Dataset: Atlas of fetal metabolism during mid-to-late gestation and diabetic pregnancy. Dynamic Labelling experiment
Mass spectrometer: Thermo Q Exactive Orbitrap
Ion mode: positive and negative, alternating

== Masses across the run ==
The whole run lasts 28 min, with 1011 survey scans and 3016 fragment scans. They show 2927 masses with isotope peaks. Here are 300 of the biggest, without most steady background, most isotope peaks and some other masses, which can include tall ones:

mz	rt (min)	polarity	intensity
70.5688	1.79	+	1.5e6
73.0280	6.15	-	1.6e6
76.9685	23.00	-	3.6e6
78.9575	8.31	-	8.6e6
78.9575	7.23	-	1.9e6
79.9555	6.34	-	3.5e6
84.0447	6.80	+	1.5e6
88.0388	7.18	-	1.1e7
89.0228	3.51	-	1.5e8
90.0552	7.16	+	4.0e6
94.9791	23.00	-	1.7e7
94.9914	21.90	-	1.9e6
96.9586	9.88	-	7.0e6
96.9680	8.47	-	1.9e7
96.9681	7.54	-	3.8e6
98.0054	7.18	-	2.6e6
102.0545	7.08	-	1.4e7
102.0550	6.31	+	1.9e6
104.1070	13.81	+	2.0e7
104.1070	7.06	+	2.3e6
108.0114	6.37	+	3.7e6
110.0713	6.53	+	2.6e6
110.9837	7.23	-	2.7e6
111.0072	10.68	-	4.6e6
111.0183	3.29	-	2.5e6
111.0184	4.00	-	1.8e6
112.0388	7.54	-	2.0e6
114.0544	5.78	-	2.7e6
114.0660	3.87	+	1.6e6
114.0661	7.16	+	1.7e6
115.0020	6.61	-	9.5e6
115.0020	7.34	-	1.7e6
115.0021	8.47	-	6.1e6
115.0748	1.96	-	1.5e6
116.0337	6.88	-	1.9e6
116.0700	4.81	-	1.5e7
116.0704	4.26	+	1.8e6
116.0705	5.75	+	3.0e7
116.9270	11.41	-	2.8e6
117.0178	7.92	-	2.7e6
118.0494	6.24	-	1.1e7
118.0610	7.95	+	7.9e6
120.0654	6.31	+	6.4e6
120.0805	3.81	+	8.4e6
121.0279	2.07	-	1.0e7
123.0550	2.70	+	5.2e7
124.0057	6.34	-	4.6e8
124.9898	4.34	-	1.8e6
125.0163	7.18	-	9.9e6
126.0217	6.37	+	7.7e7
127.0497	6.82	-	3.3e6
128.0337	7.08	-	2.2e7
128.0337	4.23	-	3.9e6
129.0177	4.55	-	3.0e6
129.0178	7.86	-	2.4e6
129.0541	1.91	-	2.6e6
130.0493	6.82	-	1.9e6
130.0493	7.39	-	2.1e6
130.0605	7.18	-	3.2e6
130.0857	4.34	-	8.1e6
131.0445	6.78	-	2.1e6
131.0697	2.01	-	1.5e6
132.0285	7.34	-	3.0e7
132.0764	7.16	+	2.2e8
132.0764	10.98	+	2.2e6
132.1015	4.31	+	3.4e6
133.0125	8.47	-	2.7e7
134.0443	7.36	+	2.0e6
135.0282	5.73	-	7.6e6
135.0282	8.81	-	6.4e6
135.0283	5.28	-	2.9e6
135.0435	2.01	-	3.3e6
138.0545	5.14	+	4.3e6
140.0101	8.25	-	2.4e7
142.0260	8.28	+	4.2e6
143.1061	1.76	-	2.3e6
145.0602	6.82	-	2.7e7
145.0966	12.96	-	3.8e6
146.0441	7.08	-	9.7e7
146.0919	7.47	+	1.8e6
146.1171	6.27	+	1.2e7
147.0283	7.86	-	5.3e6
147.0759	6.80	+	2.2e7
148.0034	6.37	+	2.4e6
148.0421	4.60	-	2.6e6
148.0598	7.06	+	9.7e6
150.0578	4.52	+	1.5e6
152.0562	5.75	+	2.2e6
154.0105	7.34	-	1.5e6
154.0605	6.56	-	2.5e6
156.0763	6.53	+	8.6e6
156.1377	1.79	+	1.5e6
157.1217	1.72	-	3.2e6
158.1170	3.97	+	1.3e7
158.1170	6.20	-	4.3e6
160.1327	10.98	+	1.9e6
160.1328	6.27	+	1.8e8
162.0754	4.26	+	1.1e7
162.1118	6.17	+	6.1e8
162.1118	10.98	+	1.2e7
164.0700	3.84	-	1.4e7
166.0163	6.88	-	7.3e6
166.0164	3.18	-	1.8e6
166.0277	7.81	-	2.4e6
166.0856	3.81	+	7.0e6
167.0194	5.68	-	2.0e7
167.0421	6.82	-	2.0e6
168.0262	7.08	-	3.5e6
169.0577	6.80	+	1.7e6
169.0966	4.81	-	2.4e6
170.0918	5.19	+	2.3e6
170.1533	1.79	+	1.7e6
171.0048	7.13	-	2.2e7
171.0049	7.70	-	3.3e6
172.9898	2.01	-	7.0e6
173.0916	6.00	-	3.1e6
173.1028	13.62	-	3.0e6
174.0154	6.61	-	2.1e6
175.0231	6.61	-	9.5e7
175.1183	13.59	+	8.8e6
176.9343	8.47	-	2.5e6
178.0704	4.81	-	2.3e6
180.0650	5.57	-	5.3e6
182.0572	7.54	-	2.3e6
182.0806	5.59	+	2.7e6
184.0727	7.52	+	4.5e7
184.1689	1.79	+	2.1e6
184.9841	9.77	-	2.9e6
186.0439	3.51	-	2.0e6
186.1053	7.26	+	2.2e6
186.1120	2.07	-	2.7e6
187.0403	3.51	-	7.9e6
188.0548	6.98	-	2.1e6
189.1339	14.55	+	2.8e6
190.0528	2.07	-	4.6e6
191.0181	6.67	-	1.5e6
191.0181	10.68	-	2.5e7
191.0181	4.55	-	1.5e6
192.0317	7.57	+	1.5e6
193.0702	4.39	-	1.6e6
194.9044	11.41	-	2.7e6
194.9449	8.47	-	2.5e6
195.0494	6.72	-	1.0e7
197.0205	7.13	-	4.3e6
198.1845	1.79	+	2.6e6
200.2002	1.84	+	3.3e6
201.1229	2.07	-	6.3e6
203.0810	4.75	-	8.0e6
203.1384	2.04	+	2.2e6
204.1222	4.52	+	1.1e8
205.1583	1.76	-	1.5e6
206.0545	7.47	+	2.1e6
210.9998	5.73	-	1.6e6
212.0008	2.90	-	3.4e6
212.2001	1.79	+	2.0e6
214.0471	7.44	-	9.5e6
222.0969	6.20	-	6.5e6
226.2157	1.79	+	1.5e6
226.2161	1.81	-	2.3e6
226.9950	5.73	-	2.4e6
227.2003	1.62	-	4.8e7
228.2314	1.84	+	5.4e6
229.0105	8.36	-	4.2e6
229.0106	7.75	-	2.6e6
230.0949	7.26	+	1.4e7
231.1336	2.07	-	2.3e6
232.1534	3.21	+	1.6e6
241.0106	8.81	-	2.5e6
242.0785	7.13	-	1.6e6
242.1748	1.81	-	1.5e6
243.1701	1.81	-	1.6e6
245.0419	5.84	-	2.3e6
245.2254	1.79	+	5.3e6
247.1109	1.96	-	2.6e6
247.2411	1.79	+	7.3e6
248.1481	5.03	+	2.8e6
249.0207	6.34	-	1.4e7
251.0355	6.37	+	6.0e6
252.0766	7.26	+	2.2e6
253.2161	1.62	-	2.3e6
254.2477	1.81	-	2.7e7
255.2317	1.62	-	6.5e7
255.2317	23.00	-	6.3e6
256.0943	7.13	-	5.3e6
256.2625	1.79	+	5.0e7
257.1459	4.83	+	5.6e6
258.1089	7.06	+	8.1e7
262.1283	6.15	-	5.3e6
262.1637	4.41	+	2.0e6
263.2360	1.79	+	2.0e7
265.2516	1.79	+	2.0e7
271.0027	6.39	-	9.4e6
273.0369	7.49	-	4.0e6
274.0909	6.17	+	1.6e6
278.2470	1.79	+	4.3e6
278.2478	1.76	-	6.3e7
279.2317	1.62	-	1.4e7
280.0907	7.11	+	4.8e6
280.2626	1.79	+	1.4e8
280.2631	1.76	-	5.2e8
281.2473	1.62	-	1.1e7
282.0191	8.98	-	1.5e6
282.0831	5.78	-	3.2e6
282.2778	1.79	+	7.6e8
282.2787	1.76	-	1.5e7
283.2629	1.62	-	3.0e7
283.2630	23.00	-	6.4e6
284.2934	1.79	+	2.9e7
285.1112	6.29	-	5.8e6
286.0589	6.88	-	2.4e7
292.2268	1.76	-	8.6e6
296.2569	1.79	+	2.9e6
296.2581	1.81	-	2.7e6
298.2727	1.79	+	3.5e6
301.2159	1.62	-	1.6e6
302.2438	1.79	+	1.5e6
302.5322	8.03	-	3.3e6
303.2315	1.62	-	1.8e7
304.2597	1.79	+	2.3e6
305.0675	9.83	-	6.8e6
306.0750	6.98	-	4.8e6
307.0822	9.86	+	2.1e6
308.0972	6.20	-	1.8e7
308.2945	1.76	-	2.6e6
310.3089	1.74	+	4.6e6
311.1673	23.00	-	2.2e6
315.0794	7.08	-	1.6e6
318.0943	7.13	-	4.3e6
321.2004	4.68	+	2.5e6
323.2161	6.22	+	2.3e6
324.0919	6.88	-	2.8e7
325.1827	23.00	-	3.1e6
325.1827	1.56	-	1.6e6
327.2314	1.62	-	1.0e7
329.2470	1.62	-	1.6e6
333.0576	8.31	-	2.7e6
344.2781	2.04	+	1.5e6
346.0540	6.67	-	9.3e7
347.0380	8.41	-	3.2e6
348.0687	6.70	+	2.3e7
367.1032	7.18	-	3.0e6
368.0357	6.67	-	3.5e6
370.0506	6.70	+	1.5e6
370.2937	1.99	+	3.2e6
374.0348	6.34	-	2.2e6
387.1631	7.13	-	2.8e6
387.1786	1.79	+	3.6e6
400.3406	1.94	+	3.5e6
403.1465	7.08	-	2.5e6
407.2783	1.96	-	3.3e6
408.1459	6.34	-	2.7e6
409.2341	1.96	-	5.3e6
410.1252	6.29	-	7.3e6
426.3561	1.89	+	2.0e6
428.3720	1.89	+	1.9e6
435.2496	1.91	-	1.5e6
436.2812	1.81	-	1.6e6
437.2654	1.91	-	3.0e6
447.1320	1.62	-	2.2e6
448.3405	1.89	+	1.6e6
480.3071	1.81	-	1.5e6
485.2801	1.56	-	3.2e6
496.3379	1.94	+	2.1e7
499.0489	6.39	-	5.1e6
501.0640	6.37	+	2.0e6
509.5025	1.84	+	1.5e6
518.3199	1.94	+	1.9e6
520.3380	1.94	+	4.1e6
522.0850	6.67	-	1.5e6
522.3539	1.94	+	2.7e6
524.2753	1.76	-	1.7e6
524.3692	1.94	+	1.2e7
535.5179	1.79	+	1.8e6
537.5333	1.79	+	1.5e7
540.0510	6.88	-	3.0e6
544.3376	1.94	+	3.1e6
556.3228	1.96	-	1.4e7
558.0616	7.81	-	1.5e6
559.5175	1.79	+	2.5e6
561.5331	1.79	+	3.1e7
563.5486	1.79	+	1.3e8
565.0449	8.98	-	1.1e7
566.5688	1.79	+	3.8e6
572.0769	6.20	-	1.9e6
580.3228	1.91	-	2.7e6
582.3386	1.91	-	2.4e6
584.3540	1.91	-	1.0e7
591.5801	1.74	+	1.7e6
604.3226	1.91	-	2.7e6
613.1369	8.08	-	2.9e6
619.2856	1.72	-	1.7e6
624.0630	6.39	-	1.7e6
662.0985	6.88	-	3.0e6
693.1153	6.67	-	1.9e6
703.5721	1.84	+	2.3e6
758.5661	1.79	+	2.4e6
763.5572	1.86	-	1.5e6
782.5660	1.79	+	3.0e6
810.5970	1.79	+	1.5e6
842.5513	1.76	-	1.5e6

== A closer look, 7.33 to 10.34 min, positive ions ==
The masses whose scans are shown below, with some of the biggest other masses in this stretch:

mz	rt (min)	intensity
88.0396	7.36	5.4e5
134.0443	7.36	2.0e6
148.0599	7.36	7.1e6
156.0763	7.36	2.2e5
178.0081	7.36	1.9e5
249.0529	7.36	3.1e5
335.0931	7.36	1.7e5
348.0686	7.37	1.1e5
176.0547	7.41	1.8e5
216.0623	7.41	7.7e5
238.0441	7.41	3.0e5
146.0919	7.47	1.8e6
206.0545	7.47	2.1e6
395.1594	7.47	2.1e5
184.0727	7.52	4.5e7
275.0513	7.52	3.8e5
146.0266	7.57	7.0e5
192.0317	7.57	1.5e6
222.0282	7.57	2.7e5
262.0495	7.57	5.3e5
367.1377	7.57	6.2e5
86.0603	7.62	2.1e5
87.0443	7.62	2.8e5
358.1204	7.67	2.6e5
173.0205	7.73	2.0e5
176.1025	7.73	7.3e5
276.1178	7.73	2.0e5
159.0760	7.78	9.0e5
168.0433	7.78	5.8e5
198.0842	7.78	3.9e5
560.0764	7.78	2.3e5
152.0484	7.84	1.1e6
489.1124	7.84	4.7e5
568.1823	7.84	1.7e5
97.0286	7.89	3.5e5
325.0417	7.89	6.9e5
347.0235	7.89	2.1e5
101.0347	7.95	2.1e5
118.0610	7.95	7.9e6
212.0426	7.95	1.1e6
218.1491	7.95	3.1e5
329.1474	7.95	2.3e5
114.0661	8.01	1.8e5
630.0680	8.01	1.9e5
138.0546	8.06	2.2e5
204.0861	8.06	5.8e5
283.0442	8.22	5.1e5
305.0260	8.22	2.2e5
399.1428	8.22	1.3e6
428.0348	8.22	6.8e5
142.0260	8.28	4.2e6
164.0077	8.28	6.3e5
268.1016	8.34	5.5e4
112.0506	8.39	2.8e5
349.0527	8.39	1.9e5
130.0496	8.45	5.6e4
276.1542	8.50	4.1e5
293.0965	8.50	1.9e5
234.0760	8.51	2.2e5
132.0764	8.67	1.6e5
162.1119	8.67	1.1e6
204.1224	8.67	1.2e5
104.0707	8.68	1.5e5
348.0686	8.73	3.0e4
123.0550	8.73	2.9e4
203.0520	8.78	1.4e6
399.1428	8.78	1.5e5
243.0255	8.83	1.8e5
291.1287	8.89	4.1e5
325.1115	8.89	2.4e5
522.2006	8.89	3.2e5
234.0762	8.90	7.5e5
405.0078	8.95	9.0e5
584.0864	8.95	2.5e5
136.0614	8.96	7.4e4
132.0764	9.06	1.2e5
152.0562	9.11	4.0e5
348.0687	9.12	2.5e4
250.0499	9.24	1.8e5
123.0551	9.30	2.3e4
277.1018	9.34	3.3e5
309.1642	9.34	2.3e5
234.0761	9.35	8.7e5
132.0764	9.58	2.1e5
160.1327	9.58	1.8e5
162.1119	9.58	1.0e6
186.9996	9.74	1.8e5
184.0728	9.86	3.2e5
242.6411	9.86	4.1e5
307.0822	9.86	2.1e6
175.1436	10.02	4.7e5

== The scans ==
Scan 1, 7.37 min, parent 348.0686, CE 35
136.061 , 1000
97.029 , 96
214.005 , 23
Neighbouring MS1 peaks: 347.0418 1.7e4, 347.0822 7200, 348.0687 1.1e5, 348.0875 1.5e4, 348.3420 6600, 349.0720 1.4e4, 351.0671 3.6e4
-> 3'-AMP, Nc1ncnc2c1ncn2C1OC(CO)C(OP(=O)(O)O)C1O or a close isomer (C10H14N5O7P, [M+H]+). Estimated probability 0.93. Likely class: Purine nucleotides.
Assigned peaks: 97.029 C5H5O2+ | 136.061 C5H6N5+

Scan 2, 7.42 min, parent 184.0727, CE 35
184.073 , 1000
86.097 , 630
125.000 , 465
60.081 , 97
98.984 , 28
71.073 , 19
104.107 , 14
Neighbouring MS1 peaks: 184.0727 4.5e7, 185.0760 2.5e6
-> Composition C5H15NO4P+; not identified further. Estimated probability 1.00.
Assigned peaks: 60.081 C3H10N+ | 86.097 C5H12N+ | 98.984 H4O4P+ | 125.000 C2H6O4P+ | 184.073 precursor

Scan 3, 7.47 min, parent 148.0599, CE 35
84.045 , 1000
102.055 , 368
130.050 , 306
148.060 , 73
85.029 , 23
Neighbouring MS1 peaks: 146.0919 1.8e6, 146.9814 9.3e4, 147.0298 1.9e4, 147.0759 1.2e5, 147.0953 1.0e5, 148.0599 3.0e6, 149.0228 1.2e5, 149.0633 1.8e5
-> [M+H]+ of C5H9NO4: glutamic acid, NC(CCC(=O)O)C(=O)O. Estimated probability 0.94.
Assigned peaks: 84.045 C4H6NO+ | 102.055 C4H8NO2+ | 130.050 C5H8NO3+ | 148.060 precursor
Chance of each structure for C5H9NO4 [M+H]+: glutamic acid, NC(CCC(=O)O)C(=O)O 94% | other 6%

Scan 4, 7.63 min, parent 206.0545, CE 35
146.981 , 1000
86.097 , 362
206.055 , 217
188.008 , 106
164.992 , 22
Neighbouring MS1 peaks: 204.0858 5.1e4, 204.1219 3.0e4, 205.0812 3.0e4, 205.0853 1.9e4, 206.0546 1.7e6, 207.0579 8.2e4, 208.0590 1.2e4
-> This mass peaks at the same time as that of scan 2, and together they fit one molecule, C5H14NO4P, as [M+H]+ there and [M+Na]+ here. [M+Na]+ of C5H14NO4P, probably Phosphocholine, C[N+](C)(C)CCOP(=O)([O-])O. Estimated probability 0.74.
Assigned peaks: 86.097 C5H12N+ | 146.981 C2H5NaO4P+ | 206.055 precursor
Chance of each structure for C5H14NO4P [M+Na]+: Phosphocholine, C[N+](C)(C)CCOP(=O)([O-])O 74% | other 26%

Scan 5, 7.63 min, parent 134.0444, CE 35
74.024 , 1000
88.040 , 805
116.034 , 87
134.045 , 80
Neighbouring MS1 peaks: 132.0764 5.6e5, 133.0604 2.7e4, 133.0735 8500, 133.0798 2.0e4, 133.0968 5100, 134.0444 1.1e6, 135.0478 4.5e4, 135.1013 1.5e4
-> [M+H]+ of C4H7NO4: Aspartic acid, NC(CC(=O)O)C(=O)O. Estimated probability 0.97. Likely class: Carboxylic acids and derivatives.
Assigned peaks: 74.024 C2H4NO2+ | 88.040 C3H6NO2+ | 116.034 C4H6NO3+ | 134.045 precursor
Chance of each structure for C4H7NO4 [M+H]+: Aspartic acid, NC(CC(=O)O)C(=O)O 97% | other 3%

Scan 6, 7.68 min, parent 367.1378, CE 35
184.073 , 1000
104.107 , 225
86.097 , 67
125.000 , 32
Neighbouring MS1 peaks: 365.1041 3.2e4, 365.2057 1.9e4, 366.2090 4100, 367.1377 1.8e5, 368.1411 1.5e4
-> Elutes with scan 4, and together they fit one molecule, C5H14NO4P, as [M+Na]+ there and [2M+H]+ here. So this ion is probably C10H29N2O8P2+.
Assigned peaks: 86.097 C5H12N+ | 104.107 C5H14NO+ | 184.073 C5H15NO4P+

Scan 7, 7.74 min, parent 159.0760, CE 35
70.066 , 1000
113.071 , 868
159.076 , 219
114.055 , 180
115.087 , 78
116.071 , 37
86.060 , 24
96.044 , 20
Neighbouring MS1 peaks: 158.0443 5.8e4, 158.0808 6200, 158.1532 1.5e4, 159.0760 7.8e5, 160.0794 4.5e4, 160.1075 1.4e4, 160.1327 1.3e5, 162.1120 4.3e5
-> Composition C6H11N2O3+; not identified further. Estimated probability 1.00. Likely class: Carboxylic acids and derivatives.
Assigned peaks: 70.066 C4H8N+ | 113.071 C5H9N2O+ | 114.055 C5H8NO2+ | 115.087 C5H11N2O+ | 159.076 precursor

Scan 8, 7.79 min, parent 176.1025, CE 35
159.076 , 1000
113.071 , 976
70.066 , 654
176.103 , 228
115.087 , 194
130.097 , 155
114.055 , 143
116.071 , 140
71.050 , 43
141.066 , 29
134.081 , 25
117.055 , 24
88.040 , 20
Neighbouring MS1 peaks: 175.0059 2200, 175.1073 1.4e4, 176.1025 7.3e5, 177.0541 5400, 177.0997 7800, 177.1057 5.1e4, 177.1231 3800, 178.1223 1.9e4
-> Neutral formula C6H13N3O3 ([M+H]+); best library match Citrulline, SMILES NC(=O)NCCCC(N)C(=O)O. Belongs to Organic acids and derivatives > Carboxylic acids and derivatives.
Assigned peaks: 70.066 C4H8N+ | 113.071 C5H9N2O+ | 114.055 C5H8NO2+ | 115.087 C5H11N2O+ | 116.071 C5H10NO2+ from *CCCC(N)C(=O)O | 130.097 C5H12N3O+ | 141.066 C6H9N2O2+ | 159.076 C6H11N2O3+ | 176.103 precursor

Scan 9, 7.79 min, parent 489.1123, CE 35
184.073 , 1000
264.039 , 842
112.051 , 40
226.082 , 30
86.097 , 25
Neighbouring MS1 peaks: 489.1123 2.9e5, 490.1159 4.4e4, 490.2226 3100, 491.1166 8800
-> Neutral formula C14H26N4O11P2 ([M+H]+); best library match Citicoline, SMILES O(CC1OC(n2ccc(N)nc2=O)C(O)C1O)P(=O)(O)OP(=O)([O-])OCC[N+](C)(C)C.
Assigned peaks: 86.097 C5H12N+ | 112.051 C4H6N3O+ from *n1ccc(N)nc1=O | 184.073 C5H15NO4P+ phosphocholine head group | 226.082 C9H12N3O4+ from *CC1OC(n2ccc(N)nc2=O)C(O)C1O

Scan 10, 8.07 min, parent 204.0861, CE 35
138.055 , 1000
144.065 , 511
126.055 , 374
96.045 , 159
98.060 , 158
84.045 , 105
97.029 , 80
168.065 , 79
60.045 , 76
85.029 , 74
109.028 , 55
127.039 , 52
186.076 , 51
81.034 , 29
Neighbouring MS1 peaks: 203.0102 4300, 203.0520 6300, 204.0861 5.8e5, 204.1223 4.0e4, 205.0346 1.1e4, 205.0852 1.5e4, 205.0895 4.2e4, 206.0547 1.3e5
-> Composition C8H14NO5+; not identified further. Estimated probability 1.00. Likely class: Organooxygen compounds.
Assigned peaks: 60.045 C2H6NO+ | 84.045 C4H6NO+ | 85.029 C4H5O2+ | 96.045 C5H6NO+ | 97.029 C5H5O2+ | 98.060 C5H8NO+ | 109.028 C6H5O2+ | 126.055 C6H8NO2+ | 127.039 C6H7O3+ | 138.055 C7H8NO2+ | 144.065 C6H10NO3+ | 168.065 C8H10NO3+ | 186.076 C8H12NO4+

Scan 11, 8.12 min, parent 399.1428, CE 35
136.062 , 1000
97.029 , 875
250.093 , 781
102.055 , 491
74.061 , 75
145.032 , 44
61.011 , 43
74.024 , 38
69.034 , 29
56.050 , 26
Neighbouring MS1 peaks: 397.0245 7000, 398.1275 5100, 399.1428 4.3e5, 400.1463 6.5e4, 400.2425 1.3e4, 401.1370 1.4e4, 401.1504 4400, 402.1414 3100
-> [M+H]+ of S-adenosyl-L-methionine (C15H22N6O5S); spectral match. C[S+](CCC(N)C(=O)[O-])CC1OC(n2cnc3c(N)ncnc32)C(O)C1O.
Assigned peaks: 56.050 C3H6N+ | 61.011 C2H5S+ | 69.034 C4H5O+ | 74.024 C2H4NO2+ | 74.061 C3H8NO+ | 97.029 C5H5O2+ | 102.055 C4H8NO2+ | 136.062 C5H6N5+ protonated adenine | 145.032 C6H9O2S+ | 250.093 C10H12N5O3+ from *CC1OC(n2cnc3c(N)ncnc32)C(O)C1O

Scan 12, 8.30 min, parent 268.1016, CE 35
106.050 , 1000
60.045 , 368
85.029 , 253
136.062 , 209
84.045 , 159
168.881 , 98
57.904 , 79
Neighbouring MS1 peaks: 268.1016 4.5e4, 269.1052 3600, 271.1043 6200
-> Likely formula C9H17NO8 ([M+H]+, ion C9H18NO8+). Estimated probability 0.95.
Assigned peaks: 60.045 C2H6NO+ | 84.045 C4H6NO+ | 85.029 C4H5O2+ | 106.050 C3H8NO3+
Chance of each structure for C9H17NO8 [M+H]+: O-(alpha-mannosyl)-serine, NC(COC1OC(CO)C(O)C(O)C1O)C(=O)O 14% | O=C(O)C(CO)NC1OC(CO)C(O)C(O)C1O 14% | other 72%

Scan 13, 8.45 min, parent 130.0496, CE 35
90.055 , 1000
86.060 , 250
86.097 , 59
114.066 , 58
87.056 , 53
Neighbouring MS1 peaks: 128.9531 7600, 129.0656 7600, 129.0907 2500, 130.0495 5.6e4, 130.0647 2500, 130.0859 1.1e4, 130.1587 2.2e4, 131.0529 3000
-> Best ion formula, uncertain: C5H8NO3+. This spectrum alone may not be enough to confirm it. Estimated probability 0.83.
Assigned peaks: 86.060 C4H8NO+
Chance of each structure: Pyroglutamic acid, O=C1CCC(C(=O)O)N1 as [M+H]+ 24% | glutamic acid, NC(CCC(=O)O)C(=O)O as [M+H-H2O]+ 3% | other 73%

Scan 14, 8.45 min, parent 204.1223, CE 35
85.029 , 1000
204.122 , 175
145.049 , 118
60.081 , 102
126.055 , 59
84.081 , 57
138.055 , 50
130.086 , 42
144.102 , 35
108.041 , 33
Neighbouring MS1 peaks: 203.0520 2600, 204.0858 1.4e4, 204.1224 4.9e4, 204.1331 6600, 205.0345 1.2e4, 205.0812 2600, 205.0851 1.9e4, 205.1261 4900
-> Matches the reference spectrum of Acetylcarnitine. Formula C9H17NO4, ion [M+H]+, structure C[N+](C)(C)CC(CC(=O)[O-])OC(C)=O. Belongs to Lipids and lipid-like molecules / Fatty Acyls.
Assigned peaks: 60.081 C3H10N+ protonated trimethylamine | 84.081 C5H10N+ | 85.029 C4H5O2+ acylcarnitine marker | 144.102 C7H14NO2+ | 145.049 C6H9O4+ | 204.122 precursor

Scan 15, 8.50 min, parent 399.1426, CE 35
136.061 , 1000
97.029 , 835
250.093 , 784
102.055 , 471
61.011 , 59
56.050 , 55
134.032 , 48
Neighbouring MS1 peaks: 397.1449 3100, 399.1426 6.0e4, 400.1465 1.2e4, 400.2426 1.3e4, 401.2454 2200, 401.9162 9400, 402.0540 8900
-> S-adenosyl-L-methionine, C15H22N6O5S, [M+H]+, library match (level 2). SMILES C[S+](CCC(N)C(=O)[O-])CC1OC(n2cnc3c(N)ncnc32)C(O)C1O. Class: Nucleosides, nucleotides, and analogues > 5-deoxyribonucleosides.
Assigned peaks: 56.050 C3H6N+ | 61.011 C2H5S+ | 97.029 C5H5O2+ | 102.055 C4H8NO2+ | 136.061 C5H6N5+ protonated adenine | 250.093 C10H12N5O3+ from *CC1OC(n2cnc3c(N)ncnc32)C(O)C1O

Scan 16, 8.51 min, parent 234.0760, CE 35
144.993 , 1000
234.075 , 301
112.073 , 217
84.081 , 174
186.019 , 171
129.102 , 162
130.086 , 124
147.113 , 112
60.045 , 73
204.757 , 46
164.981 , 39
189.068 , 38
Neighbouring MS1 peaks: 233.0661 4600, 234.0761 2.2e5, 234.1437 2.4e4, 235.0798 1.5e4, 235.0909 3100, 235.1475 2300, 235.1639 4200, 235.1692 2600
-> [M+Na]+ of C7H17NO4S; best candidate, uncertain: C[N+](C)(CCO)CCCS(=O)(=O)[O-]. Estimated probability 0.69.
Assigned peaks: 60.045 C2H6NO+ | 84.081 C5H10N+ | 112.073 C4H11NNaO+ | 130.086 C6H12NO2+ | 144.993 C3H6NaO3S+ | 234.075 precursor
Chance of each structure for C7H17NO4S [M+Na]+: C[N+](C)(CCO)CCCS(=O)(=O)[O-] 69% | other 31%

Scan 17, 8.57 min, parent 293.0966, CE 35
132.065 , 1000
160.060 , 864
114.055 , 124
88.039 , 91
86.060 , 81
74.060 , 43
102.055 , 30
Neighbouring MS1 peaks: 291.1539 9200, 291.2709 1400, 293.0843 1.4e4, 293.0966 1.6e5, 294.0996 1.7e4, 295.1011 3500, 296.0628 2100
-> [M+H]+ of EDTA (C10H16N2O8); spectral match. O=C(O)CN(CCN(CC(=O)O)CC(=O)O)CC(=O)O. Class: Organic acids and derivatives > Carboxylic acids and derivatives.
Assigned peaks: 74.060 C3H8NO+ | 86.060 C4H8NO+ | 88.039 C3H6NO2+ | 102.055 C4H8NO2+ | 114.055 C5H8NO2+ | 132.065 C5H10NO3+ | 160.060 C6H10NO4+ from *CCN(CC(=O)O)CC(=O)O

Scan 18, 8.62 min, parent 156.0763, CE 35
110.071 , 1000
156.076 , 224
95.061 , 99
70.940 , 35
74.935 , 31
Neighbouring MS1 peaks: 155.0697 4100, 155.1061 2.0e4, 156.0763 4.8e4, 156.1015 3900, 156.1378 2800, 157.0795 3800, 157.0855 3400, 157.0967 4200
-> Likely formula C6H9N3O2 ([M+H]+, ion C6H10N3O2+). Estimated probability 0.72.
Assigned peaks: 95.061 C5H7N2+ | 110.071 C5H8N3+ | 156.076 precursor
Chance of each structure for C6H9N3O2 [M+H]+: histidine, NC(Cc1c[nH]cn1)C(=O)O 38% | 3-(1-Pyrazolyl)-alanine, NC(Cn1cccn1)C(=O)O 5% | Cc1ncc(N)n1CC(=O)O (in silico) 4% | other 53%

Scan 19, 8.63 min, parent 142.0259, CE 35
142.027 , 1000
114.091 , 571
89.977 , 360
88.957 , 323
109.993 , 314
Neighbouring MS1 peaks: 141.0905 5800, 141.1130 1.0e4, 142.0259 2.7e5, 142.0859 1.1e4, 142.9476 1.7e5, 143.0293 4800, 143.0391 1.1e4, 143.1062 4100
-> Best ion formula, uncertain: C4H9KNO2+. Another ion of the same compound would help confirm this.

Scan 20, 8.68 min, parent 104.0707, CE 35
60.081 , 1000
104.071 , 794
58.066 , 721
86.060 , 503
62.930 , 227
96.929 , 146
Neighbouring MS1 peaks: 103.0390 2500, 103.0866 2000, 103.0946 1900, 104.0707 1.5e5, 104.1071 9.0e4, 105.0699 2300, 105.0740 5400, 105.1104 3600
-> Composition C4H10NO2+; not identified further. Estimated probability 0.95.
Assigned peaks: 58.066 C3H8N+ | 60.081 C3H10N+ | 86.060 C4H8NO+ | 104.071 precursor
Chance of each structure: gamma-Butyrolactone, O=C1CCCO1 as [M+NH4]+ 27% | 1-[hydroxy(methyl)amino]propan-2-one, CC(=O)CN(C)O as [M+H]+ 5% | other 68%

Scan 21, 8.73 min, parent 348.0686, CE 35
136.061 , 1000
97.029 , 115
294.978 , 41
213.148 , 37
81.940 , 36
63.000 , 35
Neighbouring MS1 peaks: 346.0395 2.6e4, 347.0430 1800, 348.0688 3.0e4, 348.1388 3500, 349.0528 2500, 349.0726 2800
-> [M+H]+ of C10H14N5O7P; best candidate, uncertain: adenosine 5'-monophosphate, Nc1ncnc2c1ncn2C1OC(COP(=O)(O)O)C(O)C1O. Estimated probability 0.55.
Assigned peaks: 97.029 C5H5O2+ | 136.061 C5H6N5+
Chance of each structure for C10H14N5O7P [M+H]+: adenosine 5'-monophosphate, Nc1ncnc2c1ncn2C1OC(COP(=O)(O)O)C(O)C1O 55% | 2'-Adenylic acid, Nc1ncnc2c1ncn2C1OC(CO)C(O)C1OP(=O)(O)O 10% | N=c1ncn(C2OC(COP(=O)(O)O)C(O)C2O)c2nc[nH]c12 3% | 3'-AMP, Nc1ncnc2c1ncn2C1OC(CO)C(OP(=O)(O)O)C1O 3% | other 29%

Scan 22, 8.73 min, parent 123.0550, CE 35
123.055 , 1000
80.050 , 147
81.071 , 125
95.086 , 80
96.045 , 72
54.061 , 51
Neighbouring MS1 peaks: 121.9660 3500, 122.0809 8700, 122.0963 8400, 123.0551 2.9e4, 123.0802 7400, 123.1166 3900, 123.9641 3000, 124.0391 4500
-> Likely formula C6H6N2O ([M+H]+, ion C6H7N2O+).

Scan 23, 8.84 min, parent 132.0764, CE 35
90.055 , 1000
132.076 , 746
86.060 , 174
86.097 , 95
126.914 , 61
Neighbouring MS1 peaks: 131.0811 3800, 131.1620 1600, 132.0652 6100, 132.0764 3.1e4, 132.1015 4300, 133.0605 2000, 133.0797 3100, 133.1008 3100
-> [M+H]+ of C4H9N3O2, probably Creatine, CN(CC(=O)O)C(=N)N. Estimated probability 0.87. Likely class: Carboxylic acids and derivatives.
Assigned peaks: 90.055 C3H8NO2+ | 132.076 precursor
Chance of each structure for C4H9N3O2 [M+H]+: Creatine, CN(CC(=O)O)C(=N)N 87% | other 13%

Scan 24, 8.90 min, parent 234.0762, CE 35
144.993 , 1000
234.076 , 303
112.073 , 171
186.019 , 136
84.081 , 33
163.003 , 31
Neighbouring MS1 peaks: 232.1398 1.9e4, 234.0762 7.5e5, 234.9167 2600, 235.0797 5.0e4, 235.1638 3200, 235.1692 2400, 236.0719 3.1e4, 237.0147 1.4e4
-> [M+Na]+ of C7H17NO4S; best candidate, uncertain: C[N+](C)(CCO)CCCS(=O)(=O)[O-]. Estimated probability 0.53. Likely class: Organic sulfonic acids and derivatives.
Assigned peaks: 112.073 C4H11NNaO+ | 144.993 C3H6NaO3S+ | 234.076 precursor
Chance of each structure for C7H17NO4S [M+Na]+: C[N+](C)(CCO)CCCS(=O)(=O)[O-] 53% | other 47%

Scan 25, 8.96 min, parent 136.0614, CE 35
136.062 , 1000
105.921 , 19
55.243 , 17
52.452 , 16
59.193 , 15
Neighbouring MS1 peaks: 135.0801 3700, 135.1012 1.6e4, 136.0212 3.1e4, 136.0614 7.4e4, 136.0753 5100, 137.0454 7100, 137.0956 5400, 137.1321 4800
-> Composition C5H6N5+; not identified further. This scan alone may not settle the call.

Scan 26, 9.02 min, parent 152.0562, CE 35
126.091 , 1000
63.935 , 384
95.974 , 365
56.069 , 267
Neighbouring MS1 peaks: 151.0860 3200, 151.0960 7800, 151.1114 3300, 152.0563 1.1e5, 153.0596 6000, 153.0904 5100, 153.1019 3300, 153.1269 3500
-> Best ion formula, uncertain: C5H6N5O+. Much of the strong signal is not assigned to this ion.

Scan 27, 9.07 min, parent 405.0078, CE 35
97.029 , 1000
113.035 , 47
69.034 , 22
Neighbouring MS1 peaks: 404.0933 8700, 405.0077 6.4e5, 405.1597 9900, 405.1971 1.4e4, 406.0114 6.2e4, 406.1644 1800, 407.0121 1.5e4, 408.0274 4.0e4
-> Uridine 5'-diphosphate, O=c1ccn(C2OC(COP(=O)(O)OP(=O)(O)O)C(O)C2O)c(=O)[nH]1 or a close isomer (C9H14N2O12P2, [M+H]+). Estimated probability 0.96.
Assigned peaks: 97.029 C5H5O2+ | 113.035 C4H5N2O2+

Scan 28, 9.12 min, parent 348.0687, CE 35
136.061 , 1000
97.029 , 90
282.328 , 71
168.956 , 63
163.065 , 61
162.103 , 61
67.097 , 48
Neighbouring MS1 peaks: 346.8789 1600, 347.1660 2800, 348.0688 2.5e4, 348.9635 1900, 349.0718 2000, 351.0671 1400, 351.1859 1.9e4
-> [M+H]+ of C10H14N5O7P; best candidate, uncertain: adenosine 5'-monophosphate, Nc1ncnc2c1ncn2C1OC(COP(=O)(O)O)C(O)C1O. Estimated probability 0.50.
Assigned peaks: 97.029 C5H5O2+ | 136.061 C5H6N5+ | 162.103 C9H12N3+
Chance of each structure for C10H14N5O7P [M+H]+: adenosine 5'-monophosphate, Nc1ncnc2c1ncn2C1OC(COP(=O)(O)O)C(O)C1O 50% | 2'-Adenylic acid, Nc1ncnc2c1ncn2C1OC(CO)C(O)C1OP(=O)(O)O 7% | N=c1ncn(C2OC(COP(=O)(O)O)C(O)C2O)c2nc[nH]c12 4% | other 39%

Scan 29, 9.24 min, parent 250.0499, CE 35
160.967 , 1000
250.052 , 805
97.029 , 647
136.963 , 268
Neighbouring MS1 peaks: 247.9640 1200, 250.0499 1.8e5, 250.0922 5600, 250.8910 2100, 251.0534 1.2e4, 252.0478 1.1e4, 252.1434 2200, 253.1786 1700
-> Composition C7H17KNO4S+; not identified further. Another ion of the same compound would help confirm this. Estimated probability 0.98.
Assigned peaks: 97.029 C5H5O2+ | 136.963 C4H2KO3+ | 160.967 C3H6KO3S+ | 250.052 precursor

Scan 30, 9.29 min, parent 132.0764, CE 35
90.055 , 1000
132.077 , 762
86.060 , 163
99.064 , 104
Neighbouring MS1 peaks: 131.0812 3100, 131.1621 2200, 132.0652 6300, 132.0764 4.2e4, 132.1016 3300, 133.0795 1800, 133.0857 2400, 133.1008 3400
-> Likely formula C4H9N3O2 ([M+H]+, ion C4H10N3O2+). Estimated probability 0.77. Likely class: Carboxylic acids and derivatives.
Assigned peaks: 90.055 C3H8NO2+ | 132.077 precursor
Chance of each structure for C4H9N3O2 [M+H]+: Creatine, CN(CC(=O)O)C(=N)N 32% | 2-carbamimidamidopropanoic acid, CC(NC(=N)N)C(=O)O 4% | other 64%

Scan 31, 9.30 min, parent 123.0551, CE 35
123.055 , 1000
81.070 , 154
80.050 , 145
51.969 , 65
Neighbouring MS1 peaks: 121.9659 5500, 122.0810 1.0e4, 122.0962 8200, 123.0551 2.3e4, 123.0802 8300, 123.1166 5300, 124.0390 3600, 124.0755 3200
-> Composition C6H7N2O+; not identified further. This scan alone may not settle the call.

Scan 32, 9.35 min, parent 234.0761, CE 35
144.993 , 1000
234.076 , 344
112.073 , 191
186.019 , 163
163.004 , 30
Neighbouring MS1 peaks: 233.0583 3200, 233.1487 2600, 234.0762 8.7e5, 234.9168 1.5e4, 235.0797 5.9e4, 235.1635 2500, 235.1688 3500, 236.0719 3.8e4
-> [M+Na]+ of C7H17NO4S; best candidate, uncertain: C[N+](C)(CCO)CCCS(=O)(=O)[O-]. Estimated probability 0.53. Likely class: Organic sulfonic acids and derivatives.
Assigned peaks: 112.073 C4H11NNaO+ | 144.993 C3H6NaO3S+ | 234.076 precursor
Chance of each structure for C7H17NO4S [M+Na]+: C[N+](C)(CCO)CCCS(=O)(=O)[O-] 53% | other 47%

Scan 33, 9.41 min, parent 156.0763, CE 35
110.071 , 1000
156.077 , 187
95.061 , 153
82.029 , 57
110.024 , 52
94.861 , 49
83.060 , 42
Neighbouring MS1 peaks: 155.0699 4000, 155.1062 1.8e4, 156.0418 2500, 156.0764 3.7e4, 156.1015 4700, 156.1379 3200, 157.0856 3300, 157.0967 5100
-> [M+H]+ of C6H9N3O2, probably histidine, NC(Cc1c[nH]cn1)C(=O)O. Estimated probability 0.89. Likely class: Carboxylic acids and derivatives.
Assigned peaks: 82.029 C4H4NO+ | 83.060 C4H7N2+ from *Cc1c[nH]cn1 | 95.061 C5H7N2+ | 110.024 C5H4NO2+ | 110.071 C5H8N3+ histidine immonium | 156.077 precursor
Chance of each structure for C6H9N3O2 [M+H]+: histidine, NC(Cc1c[nH]cn1)C(=O)O 89% | other 11%

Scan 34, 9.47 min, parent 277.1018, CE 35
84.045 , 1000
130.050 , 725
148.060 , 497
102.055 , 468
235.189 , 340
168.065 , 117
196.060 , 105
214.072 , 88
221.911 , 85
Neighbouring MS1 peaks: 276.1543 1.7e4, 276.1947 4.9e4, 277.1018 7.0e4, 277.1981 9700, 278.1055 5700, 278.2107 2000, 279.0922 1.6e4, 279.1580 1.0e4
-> [M+H]+ of C10H16N2O7, probably .gamma.-Glutamyl-L-glutamic Acid, NC(CCC(=O)NC(CCC(=O)O)C(=O)O)C(=O)O. Estimated probability 0.82. Likely class: Carboxylic acids and derivatives.
Assigned peaks: 84.045 C4H6NO+ | 102.055 C4H8NO2+ from *CCC(N)C(=O)O | 130.050 C5H8NO3+ from *C(=O)CCC(N)C(=O)O | 148.060 C5H10NO4+ from *NC(CCC(=O)O)C(=O)O | 168.065 C8H10NO3+ | 196.060 C9H10NO4+ | 214.072 C9H12NO5+
Chance of each structure for C10H16N2O7 [M+H]+: .gamma.-Glutamyl-L-glutamic Acid, NC(CCC(=O)NC(CCC(=O)O)C(=O)O)C(=O)O 82% | Glu-glu, NC(CCC(=O)O)C(=O)NC(CCC(=O)O)C(=O)O 5% | other 13%

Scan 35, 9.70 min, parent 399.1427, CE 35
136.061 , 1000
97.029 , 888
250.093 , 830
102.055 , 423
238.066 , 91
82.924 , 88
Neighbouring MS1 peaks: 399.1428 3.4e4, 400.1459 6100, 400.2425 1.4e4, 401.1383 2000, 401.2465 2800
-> Composition C15H23N6O5S+; not identified further. Estimated probability 1.00. Likely class: 5'-deoxyribonucleosides.
Assigned peaks: 97.029 C5H5O2+ | 102.055 C4H8NO2+ | 136.061 C5H6N5+ | 250.093 C10H12N5O3+

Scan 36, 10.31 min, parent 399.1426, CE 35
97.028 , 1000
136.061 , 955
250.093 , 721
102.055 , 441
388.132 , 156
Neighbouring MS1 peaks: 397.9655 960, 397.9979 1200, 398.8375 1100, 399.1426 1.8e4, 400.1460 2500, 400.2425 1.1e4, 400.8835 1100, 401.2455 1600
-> Composition C15H23N6O5S+; not identified further. Estimated probability 1.00. Likely class: 5'-deoxyribonucleosides.
Assigned peaks: 97.028 C5H5O2+ | 102.055 C4H8NO2+ | 136.061 C5H6N5+ | 250.093 C10H12N5O3+

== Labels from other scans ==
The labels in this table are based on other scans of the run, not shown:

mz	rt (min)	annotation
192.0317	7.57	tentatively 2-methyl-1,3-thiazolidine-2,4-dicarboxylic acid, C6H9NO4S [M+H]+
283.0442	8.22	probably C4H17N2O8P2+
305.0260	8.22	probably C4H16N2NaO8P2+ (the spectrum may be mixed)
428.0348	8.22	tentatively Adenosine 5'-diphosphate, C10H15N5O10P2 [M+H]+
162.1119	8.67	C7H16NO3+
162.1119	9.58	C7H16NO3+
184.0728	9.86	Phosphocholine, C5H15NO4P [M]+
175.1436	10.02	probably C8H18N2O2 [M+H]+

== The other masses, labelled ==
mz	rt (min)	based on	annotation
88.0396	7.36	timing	probably an in-source fragment of the molecule that gives 134.0443 (Aspartic acid)
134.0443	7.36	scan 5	Aspartic acid, C4H7NO4 [M+H]+
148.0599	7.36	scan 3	glutamic acid, C5H9NO4 [M+H]+
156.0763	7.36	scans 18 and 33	likely histidine, C6H9N3O2 [M+H]+
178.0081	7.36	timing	probably [M+2Na-H]+ of the molecule that gives 134.0443 (Aspartic acid)
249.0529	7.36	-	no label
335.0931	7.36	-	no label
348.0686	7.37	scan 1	3'-AMP or an isomer, C10H14N5O7P [M+H]+
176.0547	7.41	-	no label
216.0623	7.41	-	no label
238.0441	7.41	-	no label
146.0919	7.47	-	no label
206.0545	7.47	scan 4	likely Phosphocholine, C5H14NO4P [M+Na]+
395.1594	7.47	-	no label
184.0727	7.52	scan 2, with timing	probably [M+H]+ of the molecule that gives 206.0545 (likely Phosphocholine)
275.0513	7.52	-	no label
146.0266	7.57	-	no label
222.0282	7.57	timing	probably [M+K]+ of the molecule that gives 206.0545 (likely Phosphocholine)
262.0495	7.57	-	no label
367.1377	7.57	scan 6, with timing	probably [2M+H]+ of the molecule that gives 206.0545 (likely Phosphocholine)
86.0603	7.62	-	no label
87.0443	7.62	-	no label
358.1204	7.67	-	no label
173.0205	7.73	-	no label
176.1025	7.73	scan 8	putatively Citrulline, C6H13N3O3 [M+H]+
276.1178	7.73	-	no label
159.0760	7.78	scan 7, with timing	probably [M+H-NH3]+ of the molecule that gives 176.1025 (putatively Citrulline)
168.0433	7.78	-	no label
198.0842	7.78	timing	probably [M+Na]+ of the molecule that gives 176.1025 (putatively Citrulline)
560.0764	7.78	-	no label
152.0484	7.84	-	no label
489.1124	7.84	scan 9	putatively Citicoline, C14H26N4O11P2 [M+H]+
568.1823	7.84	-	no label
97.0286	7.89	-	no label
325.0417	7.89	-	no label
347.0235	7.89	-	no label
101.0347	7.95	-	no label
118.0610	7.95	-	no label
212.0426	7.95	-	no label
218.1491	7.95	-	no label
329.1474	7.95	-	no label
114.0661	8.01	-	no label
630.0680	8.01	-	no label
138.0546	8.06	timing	probably an in-source fragment of the molecule that gives 204.0861 (C8H14NO5+)
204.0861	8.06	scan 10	C8H14NO5+
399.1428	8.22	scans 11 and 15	putatively S-adenosyl-L-methionine, C15H22N6O5S [M+H]+
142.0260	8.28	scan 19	tentatively C4H9KNO2+
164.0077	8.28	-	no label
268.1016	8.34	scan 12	probably C9H17NO8 [M+H]+
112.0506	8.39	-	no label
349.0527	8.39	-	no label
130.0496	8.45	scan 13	tentatively C5H8NO3+
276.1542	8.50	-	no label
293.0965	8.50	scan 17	putatively EDTA, C10H16N2O8 [M+H]+, usually a lab contaminant
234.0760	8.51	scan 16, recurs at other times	tentatively C[N+](C)(CCO)CCCS(=O)(=O)[O-], C7H17NO4S [M+Na]+, usually a lab contaminant (perhaps background, or a peak's tail)
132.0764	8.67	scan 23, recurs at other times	likely Creatine, C4H9N3O2 [M+H]+ (perhaps background, or a peak's tail)
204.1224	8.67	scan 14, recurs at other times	putatively Acetylcarnitine, C9H17NO4 [M+H]+ (perhaps background, or a peak's tail)
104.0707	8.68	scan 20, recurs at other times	C4H10NO2+ (perhaps background, or a peak's tail)
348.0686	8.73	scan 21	tentatively adenosine 5'-monophosphate, C10H14N5O7P [M+H]+
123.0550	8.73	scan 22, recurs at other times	probably C6H6N2O [M+H]+ (perhaps background, or a peak's tail)
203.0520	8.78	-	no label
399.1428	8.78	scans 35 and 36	C15H23N6O5S+
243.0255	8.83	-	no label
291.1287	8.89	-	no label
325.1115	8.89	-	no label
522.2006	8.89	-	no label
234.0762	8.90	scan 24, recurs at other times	tentatively C[N+](C)(CCO)CCCS(=O)(=O)[O-], C7H17NO4S [M+Na]+, usually a lab contaminant (perhaps background, or a peak's tail)
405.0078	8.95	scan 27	Uridine 5'-diphosphate or an isomer, C9H14N2O12P2 [M+H]+
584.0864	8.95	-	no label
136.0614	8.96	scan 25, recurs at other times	probably C5H6N5+ (perhaps background, or a peak's tail)
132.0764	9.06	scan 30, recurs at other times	probably C4H9N3O2 [M+H]+ (perhaps background, or a peak's tail)
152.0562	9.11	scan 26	tentatively C5H6N5O+ (the spectrum may be mixed)
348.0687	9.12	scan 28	tentatively adenosine 5'-monophosphate, C10H14N5O7P [M+H]+
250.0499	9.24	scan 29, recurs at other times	probably C7H17KNO4S+ (perhaps background, or a peak's tail)
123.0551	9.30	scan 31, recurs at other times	probably C6H7N2O+ (perhaps background, or a peak's tail)
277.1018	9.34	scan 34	likely .gamma.-Glutamyl-L-glutamic Acid, C10H16N2O7 [M+H]+
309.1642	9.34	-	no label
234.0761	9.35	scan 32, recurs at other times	tentatively C[N+](C)(CCO)CCCS(=O)(=O)[O-], C7H17NO4S [M+Na]+, usually a lab contaminant (perhaps background, or a peak's tail)
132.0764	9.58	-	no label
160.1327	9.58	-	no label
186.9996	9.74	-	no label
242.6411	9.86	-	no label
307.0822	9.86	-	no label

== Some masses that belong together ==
- At 7.36 min, 3 masses probably come from one molecule, Aspartic acid (C4H7NO4): 134.0443 [M+H]+, 178.0081 [M+2Na-H]+ and 88.0396 fragment.
- At 7.47 min, 4 masses probably come from one molecule, likely Phosphocholine (C5H14NO4P): 206.0545 [M+Na]+, 184.0727 [M+H]+, 222.0282 [M+K]+ and 367.1377 [2M+H]+.
- At 7.73 min, 3 masses probably come from one molecule, putatively Citrulline (C6H13N3O3): 176.1025 [M+H]+, 198.0842 [M+Na]+ and 159.0760 [M+H-NH3]+.